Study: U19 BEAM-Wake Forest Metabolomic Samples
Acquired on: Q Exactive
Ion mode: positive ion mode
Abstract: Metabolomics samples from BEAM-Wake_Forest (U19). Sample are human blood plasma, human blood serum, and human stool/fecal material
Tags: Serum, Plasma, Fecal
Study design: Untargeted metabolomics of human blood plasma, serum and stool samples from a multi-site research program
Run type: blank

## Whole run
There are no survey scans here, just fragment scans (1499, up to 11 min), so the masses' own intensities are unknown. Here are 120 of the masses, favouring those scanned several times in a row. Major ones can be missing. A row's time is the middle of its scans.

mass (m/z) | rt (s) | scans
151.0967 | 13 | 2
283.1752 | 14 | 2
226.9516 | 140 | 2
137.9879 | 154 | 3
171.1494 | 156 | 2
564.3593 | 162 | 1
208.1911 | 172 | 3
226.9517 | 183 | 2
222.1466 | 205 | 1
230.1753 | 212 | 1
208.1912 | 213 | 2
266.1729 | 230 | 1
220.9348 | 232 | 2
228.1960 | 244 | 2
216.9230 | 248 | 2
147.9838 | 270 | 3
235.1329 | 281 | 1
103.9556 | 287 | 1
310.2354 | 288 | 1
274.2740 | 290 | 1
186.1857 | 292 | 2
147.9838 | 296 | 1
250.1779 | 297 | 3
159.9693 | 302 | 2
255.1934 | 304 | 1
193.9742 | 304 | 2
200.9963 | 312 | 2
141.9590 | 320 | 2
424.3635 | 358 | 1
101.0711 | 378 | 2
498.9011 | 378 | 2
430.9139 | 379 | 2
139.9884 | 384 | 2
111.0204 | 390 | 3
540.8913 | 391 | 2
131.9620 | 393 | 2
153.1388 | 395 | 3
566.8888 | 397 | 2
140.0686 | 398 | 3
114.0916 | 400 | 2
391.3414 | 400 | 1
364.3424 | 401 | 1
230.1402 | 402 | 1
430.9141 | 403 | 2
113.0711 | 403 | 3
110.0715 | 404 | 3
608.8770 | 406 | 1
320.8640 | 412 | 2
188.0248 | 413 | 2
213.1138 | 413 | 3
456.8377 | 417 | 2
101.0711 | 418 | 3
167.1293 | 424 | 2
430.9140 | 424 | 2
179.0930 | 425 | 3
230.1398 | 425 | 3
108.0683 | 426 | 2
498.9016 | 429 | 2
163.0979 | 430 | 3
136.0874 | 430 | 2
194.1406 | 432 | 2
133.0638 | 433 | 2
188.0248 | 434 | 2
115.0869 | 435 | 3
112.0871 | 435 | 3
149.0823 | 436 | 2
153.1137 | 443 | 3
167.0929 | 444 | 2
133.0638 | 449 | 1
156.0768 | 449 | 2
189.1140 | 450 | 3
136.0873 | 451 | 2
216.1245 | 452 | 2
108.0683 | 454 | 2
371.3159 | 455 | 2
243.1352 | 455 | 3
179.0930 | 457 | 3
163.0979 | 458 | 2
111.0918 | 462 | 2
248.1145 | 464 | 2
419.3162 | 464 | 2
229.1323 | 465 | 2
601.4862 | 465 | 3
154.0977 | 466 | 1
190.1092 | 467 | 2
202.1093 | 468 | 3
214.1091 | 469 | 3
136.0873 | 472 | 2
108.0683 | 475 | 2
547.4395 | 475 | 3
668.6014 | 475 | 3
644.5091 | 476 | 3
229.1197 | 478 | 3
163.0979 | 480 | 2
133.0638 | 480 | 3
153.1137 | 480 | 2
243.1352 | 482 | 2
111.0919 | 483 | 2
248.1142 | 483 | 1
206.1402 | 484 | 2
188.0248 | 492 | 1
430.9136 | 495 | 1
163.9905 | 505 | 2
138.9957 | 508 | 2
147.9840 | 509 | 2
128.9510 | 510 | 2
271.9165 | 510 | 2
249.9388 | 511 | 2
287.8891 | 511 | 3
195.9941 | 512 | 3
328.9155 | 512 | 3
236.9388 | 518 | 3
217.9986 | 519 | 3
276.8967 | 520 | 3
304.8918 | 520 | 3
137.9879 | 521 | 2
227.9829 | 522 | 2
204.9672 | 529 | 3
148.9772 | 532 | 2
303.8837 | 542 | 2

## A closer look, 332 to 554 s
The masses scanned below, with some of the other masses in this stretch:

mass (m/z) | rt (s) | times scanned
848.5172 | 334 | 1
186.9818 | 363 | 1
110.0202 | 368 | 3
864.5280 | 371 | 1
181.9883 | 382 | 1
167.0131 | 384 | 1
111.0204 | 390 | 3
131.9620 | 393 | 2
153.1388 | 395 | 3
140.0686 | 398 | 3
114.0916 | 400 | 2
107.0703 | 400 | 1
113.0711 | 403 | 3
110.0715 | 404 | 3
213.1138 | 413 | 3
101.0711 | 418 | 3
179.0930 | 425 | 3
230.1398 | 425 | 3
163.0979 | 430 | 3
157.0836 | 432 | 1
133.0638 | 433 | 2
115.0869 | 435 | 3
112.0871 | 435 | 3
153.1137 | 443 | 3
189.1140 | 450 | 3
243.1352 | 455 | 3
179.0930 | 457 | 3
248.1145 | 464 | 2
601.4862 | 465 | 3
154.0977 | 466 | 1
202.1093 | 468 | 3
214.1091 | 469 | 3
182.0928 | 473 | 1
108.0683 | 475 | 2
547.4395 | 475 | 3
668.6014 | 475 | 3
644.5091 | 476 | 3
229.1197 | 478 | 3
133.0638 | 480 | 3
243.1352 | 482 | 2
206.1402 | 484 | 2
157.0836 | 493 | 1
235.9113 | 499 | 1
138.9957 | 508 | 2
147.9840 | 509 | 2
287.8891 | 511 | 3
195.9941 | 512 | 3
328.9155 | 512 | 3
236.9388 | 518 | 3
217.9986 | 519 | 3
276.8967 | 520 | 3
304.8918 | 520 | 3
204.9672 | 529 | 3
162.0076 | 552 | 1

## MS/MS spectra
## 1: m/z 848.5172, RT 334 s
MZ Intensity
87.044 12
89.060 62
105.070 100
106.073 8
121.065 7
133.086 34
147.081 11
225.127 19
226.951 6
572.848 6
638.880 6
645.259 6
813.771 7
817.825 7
Ion formula probably C46H74NO13+.
Ranked candidates for C46H70O13 [M+NH4]+:
- CC(OCCOCCOCCOCCOCCOCCOCCOCCOCCOCCOCCOCCOc1ccc(C(C)c2ccccc2)cc1)c1ccccc1 (in silico), p=0.11
- something else, p=0.89

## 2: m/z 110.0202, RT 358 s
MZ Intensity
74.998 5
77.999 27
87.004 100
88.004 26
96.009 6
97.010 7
Likely inorganic or metal-containing ion. A better scan would help confirm this.

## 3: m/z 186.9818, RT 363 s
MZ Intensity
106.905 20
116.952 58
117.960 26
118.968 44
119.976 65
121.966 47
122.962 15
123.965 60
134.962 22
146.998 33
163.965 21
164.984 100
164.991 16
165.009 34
Likely inorganic or metal-containing ion.

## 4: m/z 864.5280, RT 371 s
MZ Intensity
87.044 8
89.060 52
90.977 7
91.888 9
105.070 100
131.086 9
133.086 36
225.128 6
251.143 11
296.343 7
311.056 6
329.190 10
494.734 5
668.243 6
Unknown.

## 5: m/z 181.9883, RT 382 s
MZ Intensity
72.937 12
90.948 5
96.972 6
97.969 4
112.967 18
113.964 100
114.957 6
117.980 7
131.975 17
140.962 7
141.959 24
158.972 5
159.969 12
Likely inorganic or metal-containing ion.

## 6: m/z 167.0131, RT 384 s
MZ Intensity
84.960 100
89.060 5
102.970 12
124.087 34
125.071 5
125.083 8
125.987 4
Reads as calcium adduct ion (CaC5H7N2O2+).

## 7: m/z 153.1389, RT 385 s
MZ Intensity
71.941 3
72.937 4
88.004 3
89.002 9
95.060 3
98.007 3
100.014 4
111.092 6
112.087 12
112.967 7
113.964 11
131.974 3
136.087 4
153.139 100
Mass differences fit C3H6 to 111.092. The ion is C9H17N2+. This ion alone may not settle the call.

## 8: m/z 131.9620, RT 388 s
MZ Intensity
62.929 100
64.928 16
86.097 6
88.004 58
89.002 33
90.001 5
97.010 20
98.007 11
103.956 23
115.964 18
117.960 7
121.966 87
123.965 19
Likely inorganic or metal-containing ion.

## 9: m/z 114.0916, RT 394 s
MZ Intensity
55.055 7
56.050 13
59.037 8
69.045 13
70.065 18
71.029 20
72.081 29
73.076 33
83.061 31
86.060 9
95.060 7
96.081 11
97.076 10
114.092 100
Mass differences fit H2O to 96.081, C2H4 to 86.060, C2H2O to 72.081. Ion C6H12NO+, likely [M+H]+ of C6H11NO; structure open.

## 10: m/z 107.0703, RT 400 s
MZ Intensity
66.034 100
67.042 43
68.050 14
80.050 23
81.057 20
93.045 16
No annotation.

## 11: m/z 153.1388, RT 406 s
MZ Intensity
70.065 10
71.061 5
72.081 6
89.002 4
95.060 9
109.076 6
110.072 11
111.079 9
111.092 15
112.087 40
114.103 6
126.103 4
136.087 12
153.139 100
Mass differences fit C3H6 to 111.092. The ion is C9H17N2+.

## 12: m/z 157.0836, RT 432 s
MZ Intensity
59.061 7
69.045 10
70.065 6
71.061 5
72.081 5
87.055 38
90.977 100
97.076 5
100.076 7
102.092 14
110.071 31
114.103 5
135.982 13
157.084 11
No annotation.

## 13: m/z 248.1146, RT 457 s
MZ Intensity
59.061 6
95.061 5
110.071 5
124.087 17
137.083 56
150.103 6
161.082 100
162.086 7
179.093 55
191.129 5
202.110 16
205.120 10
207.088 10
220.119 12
Mass differences fit CO to 220.119, CH2O2 to 202.110. Ion formula probably C11H14N5O2+.

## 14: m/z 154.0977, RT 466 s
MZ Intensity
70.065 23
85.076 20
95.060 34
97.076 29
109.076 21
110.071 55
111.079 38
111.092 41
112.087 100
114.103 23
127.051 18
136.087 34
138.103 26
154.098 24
Mass differences fit H2O to 136.087, C2H2O to 112.087, HNCO to 111.092, CH3NO to 109.076. Tentatively N-Acetylhistamine, CC(=O)NCCc1c[nH]cn1 (C7H11N3O, [M+H]+).
Ranked candidates for C7H11N3O [M+H]+:
- N-Acetylhistamine, CC(=O)NCCc1c[nH]cn1, p=0.57
- something else, p=0.43

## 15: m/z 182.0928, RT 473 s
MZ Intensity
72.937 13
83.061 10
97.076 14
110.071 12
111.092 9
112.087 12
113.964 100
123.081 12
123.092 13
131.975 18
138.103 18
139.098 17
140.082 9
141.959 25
Mass differences fit CO2 to 138.103. Ion formula probably C8H12N3O2+. This ion alone may not settle the call. Some main peaks are unassigned, so the spectrum may be mixed.

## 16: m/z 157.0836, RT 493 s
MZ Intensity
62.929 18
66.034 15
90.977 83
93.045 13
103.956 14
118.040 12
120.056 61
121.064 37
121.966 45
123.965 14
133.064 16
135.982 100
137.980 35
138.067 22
Mass differences fit 2 H2O to 121.064.

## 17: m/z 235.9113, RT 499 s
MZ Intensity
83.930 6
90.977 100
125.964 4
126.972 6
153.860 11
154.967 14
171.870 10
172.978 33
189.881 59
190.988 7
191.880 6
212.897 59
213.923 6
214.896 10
Likely inorganic or metal-containing ion.

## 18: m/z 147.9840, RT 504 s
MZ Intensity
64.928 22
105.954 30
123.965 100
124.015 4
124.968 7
Likely inorganic or metal-containing ion.

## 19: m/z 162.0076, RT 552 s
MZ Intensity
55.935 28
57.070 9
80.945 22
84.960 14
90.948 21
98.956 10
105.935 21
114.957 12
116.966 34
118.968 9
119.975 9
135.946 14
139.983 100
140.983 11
Likely inorganic or metal-containing ion.

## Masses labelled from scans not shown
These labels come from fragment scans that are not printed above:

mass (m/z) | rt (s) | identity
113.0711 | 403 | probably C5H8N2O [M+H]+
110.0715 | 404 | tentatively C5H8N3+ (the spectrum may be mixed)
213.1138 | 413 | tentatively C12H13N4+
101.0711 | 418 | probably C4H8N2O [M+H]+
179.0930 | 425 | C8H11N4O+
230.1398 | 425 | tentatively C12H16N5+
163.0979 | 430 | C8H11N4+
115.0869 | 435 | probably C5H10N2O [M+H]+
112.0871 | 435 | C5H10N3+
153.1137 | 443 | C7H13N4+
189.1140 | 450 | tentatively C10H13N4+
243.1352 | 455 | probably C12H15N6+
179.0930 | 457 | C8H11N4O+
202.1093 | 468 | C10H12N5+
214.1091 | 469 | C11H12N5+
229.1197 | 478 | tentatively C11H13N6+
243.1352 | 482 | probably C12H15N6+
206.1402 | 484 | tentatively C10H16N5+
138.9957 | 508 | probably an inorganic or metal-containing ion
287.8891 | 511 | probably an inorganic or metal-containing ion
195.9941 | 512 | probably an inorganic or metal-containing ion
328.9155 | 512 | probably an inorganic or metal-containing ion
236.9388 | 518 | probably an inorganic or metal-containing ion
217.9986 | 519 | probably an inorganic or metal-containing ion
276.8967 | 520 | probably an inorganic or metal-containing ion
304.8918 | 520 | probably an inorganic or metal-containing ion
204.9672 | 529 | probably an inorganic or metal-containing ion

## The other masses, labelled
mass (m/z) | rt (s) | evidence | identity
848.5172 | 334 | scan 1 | tentatively C46H74NO13+, in a PEG-type series, so probably a contaminant
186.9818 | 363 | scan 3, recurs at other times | probably an inorganic or metal-containing ion (perhaps background, or a peak's tail)
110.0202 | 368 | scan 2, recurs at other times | probably an inorganic or metal-containing ion (perhaps background, or a peak's tail)
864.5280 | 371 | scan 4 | no label
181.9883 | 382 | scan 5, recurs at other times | probably an inorganic or metal-containing ion (perhaps background, or a peak's tail)
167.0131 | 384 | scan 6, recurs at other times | probably a calcium adduct ion (perhaps background, or a peak's tail)
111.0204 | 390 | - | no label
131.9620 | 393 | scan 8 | probably an inorganic or metal-containing ion
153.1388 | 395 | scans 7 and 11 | probably C9H17N2+
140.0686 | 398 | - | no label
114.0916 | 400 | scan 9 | probably C6H11NO [M+H]+
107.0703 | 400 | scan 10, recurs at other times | no label (perhaps background, or a peak's tail)
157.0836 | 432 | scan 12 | no label
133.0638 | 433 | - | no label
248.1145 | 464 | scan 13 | tentatively C11H14N5O2+
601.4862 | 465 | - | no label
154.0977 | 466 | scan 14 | tentatively N-Acetylhistamine, C7H11N3O [M+H]+
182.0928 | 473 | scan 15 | tentatively C8H12N3O2+ (the spectrum may be mixed)
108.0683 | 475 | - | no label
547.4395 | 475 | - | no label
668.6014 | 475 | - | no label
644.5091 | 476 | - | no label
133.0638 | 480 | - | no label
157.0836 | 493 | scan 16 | no label
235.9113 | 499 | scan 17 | probably an inorganic or metal-containing ion
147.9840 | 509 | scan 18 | probably an inorganic or metal-containing ion
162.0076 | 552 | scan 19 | probably an inorganic or metal-containing ion